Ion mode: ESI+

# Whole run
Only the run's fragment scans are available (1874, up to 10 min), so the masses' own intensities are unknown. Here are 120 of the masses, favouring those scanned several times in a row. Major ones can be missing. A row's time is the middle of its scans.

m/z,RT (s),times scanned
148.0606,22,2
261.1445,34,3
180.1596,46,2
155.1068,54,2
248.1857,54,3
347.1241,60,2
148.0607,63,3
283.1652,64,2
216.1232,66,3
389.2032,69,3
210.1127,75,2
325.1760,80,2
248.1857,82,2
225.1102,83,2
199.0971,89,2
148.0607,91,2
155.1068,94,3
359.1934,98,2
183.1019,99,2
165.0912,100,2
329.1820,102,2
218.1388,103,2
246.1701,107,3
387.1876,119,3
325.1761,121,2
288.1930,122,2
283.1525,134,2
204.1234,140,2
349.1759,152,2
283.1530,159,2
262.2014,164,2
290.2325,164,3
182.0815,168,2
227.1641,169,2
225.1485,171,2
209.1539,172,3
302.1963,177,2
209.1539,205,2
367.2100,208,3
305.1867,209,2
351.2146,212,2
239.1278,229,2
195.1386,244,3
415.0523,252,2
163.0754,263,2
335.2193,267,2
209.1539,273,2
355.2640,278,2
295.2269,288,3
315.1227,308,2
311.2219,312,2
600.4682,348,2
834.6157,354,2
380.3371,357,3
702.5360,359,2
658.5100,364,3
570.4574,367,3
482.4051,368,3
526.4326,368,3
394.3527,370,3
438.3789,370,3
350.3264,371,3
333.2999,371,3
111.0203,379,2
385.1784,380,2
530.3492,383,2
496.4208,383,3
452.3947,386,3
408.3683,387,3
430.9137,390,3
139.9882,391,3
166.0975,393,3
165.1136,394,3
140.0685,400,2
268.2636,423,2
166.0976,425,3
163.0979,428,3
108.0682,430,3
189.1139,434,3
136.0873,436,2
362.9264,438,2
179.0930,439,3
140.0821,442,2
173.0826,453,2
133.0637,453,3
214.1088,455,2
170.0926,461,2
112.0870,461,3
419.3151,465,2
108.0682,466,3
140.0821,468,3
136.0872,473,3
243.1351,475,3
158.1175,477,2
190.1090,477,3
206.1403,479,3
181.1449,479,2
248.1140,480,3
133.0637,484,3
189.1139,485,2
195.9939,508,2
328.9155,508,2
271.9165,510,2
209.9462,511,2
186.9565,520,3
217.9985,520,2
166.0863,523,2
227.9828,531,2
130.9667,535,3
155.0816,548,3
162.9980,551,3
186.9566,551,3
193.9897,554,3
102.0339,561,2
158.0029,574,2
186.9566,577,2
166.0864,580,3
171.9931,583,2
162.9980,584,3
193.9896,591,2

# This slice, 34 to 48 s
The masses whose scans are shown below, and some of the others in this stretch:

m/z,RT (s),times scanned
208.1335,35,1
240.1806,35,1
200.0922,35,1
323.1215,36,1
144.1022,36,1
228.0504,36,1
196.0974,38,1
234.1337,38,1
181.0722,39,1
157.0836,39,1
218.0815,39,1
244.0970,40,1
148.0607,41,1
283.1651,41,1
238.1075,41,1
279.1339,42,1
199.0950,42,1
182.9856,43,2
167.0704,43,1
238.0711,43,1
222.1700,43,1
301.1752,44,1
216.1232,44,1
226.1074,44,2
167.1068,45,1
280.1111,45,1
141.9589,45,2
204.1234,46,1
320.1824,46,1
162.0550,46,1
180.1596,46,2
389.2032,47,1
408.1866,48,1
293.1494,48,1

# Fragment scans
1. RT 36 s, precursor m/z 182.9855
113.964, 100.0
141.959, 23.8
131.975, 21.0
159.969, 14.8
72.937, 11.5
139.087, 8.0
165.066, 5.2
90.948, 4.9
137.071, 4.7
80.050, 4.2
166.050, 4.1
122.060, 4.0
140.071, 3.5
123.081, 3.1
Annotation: Likely inorganic or metal-containing ion.

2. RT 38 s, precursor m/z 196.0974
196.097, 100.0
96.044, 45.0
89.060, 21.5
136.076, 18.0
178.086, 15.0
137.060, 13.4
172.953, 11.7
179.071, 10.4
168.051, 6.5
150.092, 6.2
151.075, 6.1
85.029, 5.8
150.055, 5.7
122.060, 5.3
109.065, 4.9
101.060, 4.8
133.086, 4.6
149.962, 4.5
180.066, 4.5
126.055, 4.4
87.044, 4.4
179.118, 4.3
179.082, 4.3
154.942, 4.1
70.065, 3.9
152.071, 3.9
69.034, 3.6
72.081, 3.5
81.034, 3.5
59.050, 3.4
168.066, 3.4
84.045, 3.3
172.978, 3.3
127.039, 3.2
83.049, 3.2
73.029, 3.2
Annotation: Best ion formula, uncertain: C10H14NO3+.
Annotated peaks: m/z 196.097 precursor; m/z 180.066 C9H10NO3+ (loss of CH4); m/z 179.071 C10H11O3+ (loss of NH3); m/z 178.086 C10H12NO2+ (loss of H2O); m/z 168.066 C8H10NO3+ (loss of C2H4); m/z 152.071 C8H10NO2+ (loss of C2H4O); m/z 151.075 C9H11O2+ (loss of CH3NO); m/z 150.092 C9H12NO+ (loss of CH2O2); m/z 150.055 C8H8NO2+ (loss of C2H6O); m/z 137.060 C8H9O2+ (loss of C2H5NO); m/z 136.076 C8H10NO+ (loss of C2H4O2); m/z 127.039 C6H7O3+ (loss of C4H7N); m/z 126.055 C6H8NO2+ (loss of C4H6O); m/z 122.060 C7H8NO+ (loss of C3H6O2); m/z 109.065 C7H9O+ (loss of C3H5NO2); m/z 101.060 C5H9O2+ (loss of C5H5NO); m/z 96.044 C5H6NO+; m/z 89.060 C4H9O2+; m/z 87.044 C4H7O2+; m/z 85.029 C4H5O2+; m/z 84.045 C4H6NO+; m/z 83.049 C5H7O+; m/z 81.034 C5H5O+; m/z 73.029 C3H5O2+; m/z 72.081 C4H10N+; m/z 70.065 C4H8N+; m/z 69.034 C4H5O+; m/z 59.050 C3H7O+
Ranked candidates for C10H13NO3 [M+H]+: Tyrosine methyl ester, COC(=O)C(N)Cc1ccc(O)cc1, p=0.27; other, p=0.73

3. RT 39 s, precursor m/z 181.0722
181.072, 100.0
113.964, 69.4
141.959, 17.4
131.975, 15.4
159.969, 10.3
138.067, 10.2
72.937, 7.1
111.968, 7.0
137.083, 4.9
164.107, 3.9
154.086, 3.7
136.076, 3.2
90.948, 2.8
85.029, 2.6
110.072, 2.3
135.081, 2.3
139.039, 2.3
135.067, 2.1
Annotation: Composition C7H9N4O2+; not identified further. Much of the strong signal is not assigned to this ion.

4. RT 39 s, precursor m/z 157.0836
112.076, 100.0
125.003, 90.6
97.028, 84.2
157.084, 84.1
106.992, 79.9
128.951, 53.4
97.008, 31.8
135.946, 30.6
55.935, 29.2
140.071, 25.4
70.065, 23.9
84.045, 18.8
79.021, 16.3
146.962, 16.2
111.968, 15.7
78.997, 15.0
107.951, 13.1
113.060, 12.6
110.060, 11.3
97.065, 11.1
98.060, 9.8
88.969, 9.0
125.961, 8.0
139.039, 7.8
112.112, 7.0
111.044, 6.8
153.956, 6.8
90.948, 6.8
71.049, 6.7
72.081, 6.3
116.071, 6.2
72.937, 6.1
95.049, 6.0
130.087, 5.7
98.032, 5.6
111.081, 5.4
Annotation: Fragments with one fitting formula: 116.071 C5H10NO2+, 113.060 C6H9O2+, 112.076 C6H10NO+, 111.044 C6H7O2+, 110.060 C6H8NO+, 98.060 C5H8NO+, 97.028 C5H5O2+, 84.045 C4H6NO+. Possible markers: 84.045 (glutamate or glutamine fragment).

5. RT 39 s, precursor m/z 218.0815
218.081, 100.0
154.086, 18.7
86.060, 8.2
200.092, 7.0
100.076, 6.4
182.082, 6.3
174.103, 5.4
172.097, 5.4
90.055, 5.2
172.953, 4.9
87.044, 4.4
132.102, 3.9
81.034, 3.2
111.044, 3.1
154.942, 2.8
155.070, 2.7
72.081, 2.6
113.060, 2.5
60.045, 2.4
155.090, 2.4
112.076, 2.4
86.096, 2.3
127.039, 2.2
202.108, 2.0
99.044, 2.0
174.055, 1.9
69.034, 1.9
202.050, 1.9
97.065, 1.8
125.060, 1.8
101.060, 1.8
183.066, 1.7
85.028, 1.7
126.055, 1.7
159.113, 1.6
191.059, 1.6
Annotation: Fragments with one fitting formula: 154.086 C8H12NO2+, 126.055 C6H8NO2+, 125.060 C7H9O2+, 112.076 C6H10NO+, 111.044 C6H7O2+, 99.044 C5H7O2+, 97.065 C6H9O+, 86.060 C4H8NO+, 85.028 C4H5O2+, 81.034 C5H5O+, 69.034 C4H5O+, 60.045 C2H6NO+.

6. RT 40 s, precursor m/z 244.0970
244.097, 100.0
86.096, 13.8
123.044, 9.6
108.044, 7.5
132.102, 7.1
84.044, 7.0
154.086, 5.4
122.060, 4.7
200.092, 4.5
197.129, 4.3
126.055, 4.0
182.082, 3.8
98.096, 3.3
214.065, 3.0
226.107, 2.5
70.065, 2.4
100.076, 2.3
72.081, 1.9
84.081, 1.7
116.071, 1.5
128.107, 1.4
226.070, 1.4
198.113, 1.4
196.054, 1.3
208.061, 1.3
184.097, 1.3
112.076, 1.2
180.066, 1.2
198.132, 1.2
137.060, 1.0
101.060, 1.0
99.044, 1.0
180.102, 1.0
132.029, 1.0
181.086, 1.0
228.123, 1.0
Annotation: Ion C14H14NO3+, likely [M+H]+ of C14H13NO3; structure open.

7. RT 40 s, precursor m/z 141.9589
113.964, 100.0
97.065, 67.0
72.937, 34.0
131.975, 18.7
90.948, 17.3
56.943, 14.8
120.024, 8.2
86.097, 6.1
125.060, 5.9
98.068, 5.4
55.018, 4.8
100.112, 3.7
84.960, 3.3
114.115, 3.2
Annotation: Probably not a sample metabolite as such: iron adduct ion, FeC3H4NO2+.

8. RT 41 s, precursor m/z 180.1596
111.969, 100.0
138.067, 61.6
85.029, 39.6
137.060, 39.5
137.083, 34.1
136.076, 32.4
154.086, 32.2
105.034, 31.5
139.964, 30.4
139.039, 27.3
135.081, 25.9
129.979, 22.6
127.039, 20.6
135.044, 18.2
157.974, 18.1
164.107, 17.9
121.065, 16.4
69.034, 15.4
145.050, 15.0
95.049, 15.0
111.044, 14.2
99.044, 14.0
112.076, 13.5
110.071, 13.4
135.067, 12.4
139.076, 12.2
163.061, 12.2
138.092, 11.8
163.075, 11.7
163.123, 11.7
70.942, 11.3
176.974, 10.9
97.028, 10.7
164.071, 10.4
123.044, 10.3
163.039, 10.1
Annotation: No annotation.

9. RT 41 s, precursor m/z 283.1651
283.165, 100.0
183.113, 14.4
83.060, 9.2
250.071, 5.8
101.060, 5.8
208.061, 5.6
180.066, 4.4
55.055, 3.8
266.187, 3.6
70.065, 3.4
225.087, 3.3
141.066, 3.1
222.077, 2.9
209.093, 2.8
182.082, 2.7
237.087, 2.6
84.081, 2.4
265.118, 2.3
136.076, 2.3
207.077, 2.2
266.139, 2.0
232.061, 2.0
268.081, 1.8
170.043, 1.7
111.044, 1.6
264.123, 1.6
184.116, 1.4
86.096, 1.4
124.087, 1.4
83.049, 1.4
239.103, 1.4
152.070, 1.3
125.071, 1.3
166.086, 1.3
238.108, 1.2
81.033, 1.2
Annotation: Best ion formula, uncertain: C14H23N2O4+.
Annotated peaks: m/z 283.165 precursor; m/z 266.139 C14H20NO4+ (loss of NH3); m/z 239.103 C11H15N2O4+ (loss of C3H8); m/z 238.108 C12H16NO4+ (loss of C2H7N); m/z 225.087 C10H13N2O4+ (loss of C4H10); m/z 209.093 C10H13N2O3+ (loss of C4H10O); m/z 183.113 C9H15N2O2+; m/z 182.082 C9H12NO3+; m/z 180.066 C9H10NO3+; m/z 166.086 C9H12NO2+; m/z 152.070 C8H10NO2+; m/z 141.066 C6H9N2O2+; m/z 136.076 C8H10NO+; m/z 125.071 C6H9N2O+; m/z 111.044 C6H7O2+; m/z 101.060 C5H9O2+; m/z 86.096 C5H12N+; m/z 84.081 C5H10N+; m/z 83.060 C4H7N2+; m/z 83.049 C5H7O+; m/z 81.033 C5H5O+; m/z 70.065 C4H8N+; m/z 55.055 C4H7+

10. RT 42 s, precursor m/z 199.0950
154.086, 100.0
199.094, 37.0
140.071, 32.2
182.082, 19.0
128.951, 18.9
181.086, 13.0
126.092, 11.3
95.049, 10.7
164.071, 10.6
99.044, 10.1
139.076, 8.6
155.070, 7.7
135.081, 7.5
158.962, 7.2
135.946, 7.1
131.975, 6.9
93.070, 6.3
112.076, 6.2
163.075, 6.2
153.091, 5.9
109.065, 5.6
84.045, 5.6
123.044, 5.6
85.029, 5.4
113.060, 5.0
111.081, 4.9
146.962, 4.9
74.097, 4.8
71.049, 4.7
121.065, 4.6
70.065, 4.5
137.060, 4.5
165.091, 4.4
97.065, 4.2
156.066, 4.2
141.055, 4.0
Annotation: Fragments with one fitting formula: 155.070 C8H11O3+, 154.086 C8H12NO2+, 140.071 C7H10NO2+, 139.076 C8H11O2+, 135.081 C9H11O+, 126.092 C7H12NO+, 123.044 C7H7O2+, 109.065 C7H9O+, 99.044 C5H7O2+, 95.049 C6H7O+, 93.070 C7H9+, 85.029 C4H5O2+.

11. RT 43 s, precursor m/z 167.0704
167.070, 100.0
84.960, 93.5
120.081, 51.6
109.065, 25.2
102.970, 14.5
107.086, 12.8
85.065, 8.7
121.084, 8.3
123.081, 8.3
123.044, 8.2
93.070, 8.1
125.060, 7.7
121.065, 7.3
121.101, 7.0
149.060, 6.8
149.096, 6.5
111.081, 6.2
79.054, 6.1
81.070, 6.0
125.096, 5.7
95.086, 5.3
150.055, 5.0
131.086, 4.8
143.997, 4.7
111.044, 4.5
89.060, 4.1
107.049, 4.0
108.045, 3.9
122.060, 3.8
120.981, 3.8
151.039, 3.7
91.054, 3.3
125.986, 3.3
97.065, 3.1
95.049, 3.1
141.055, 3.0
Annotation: Fragments with one fitting formula: 125.060 C7H9O2+, 123.081 C8H11O+, 123.044 C7H7O2+, 121.065 C8H9O+, 111.081 C7H11O+, 109.065 C7H9O+, 107.086 C8H11+, 95.086 C7H11+, 93.070 C7H9+, 85.065 C5H9O+, 81.070 C6H9+, 79.054 C6H7+.

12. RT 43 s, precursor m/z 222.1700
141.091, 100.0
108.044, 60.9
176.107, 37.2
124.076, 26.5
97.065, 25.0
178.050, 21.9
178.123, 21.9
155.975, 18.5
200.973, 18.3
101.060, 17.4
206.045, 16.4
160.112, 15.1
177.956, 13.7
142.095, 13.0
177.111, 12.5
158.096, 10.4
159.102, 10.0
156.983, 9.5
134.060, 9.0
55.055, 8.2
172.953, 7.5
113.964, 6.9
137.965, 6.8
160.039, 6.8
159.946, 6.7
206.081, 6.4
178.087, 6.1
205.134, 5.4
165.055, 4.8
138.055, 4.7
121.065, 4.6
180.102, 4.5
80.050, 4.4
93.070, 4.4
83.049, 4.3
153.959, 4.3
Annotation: Composition C10H24NO4+; not identified further.

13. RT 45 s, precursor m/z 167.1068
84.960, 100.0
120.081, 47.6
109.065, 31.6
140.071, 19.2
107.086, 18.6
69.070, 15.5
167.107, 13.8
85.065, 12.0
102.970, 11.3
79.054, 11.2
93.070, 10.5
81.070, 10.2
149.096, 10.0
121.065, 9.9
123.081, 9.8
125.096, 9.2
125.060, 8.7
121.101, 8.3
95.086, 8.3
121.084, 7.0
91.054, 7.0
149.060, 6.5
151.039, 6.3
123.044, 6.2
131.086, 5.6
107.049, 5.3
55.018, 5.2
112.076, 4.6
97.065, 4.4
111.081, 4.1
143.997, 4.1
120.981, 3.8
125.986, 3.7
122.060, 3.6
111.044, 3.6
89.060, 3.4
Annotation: Losses from the precursor: C2H4O2 to 107.086. Fragments with one fitting formula: 149.096 C10H13O+, 125.096 C8H13O+, 125.060 C7H9O2+, 123.081 C8H11O+, 123.044 C7H7O2+, 121.101 C9H13+, 121.065 C8H9O+, 120.081 C8H10N+, 109.065 C7H9O+, 107.086 C8H11+, 107.049 C7H7O+, 95.086 C7H11+, 93.070 C7H9+, 91.054 C7H7+, 85.065 C5H9O+, 81.070 C6H9+, 79.054 C6H7+, 69.070 C5H9+, 55.018 C3H3O+. Possible markers: 120.081 (phenylalanine immonium).

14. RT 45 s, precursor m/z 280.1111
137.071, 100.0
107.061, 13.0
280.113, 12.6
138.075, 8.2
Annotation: Fragments with one fitting formula: 137.071 C7H9N2O+, 107.061 C6H7N2+. Tentative formulas, best first: C13H18N3O2S+, score 0.28.

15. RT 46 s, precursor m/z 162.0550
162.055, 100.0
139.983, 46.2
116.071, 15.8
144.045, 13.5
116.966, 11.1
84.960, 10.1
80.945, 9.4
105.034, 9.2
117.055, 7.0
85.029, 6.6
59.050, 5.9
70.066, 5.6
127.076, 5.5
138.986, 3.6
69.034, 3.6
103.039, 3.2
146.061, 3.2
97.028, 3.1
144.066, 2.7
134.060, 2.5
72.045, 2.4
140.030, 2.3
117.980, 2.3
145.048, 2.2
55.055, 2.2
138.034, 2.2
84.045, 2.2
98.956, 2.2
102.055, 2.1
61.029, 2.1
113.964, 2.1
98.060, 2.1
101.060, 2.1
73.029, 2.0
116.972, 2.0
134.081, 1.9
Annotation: Best ion formula, uncertain: C9H8NO2+.

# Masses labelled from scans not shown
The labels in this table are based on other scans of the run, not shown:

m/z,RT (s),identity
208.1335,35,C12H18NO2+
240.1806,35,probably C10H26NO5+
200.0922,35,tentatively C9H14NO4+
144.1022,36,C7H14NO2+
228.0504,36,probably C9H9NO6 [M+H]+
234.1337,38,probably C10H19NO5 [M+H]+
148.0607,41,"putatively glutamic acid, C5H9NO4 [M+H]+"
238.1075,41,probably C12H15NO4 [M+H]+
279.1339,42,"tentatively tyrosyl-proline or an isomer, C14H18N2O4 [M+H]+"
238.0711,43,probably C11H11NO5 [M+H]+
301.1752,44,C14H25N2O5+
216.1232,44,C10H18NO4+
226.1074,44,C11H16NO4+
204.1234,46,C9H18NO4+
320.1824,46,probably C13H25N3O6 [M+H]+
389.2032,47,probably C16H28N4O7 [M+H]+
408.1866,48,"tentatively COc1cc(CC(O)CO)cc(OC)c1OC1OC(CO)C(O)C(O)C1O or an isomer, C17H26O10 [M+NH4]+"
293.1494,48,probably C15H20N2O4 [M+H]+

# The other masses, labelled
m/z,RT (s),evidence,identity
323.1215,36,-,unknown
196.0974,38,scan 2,tentatively C10H14NO3+
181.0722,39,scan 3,probably C7H9N4O2+ (the spectrum may be mixed)
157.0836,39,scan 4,unknown
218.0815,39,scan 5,unknown
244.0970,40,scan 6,probably C14H13NO3 [M+H]+
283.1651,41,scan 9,tentatively C14H23N2O4+
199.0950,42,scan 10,unknown
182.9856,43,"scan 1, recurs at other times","probably an inorganic or metal-containing ion (perhaps background, or a peak's tail)"
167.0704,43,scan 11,unknown
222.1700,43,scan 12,probably C10H24NO4+
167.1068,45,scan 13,unknown
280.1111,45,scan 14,unknown
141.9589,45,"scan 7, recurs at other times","probably an iron adduct ion (perhaps background, or a peak's tail)"
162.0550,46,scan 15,tentatively C9H8NO2+
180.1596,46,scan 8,unknown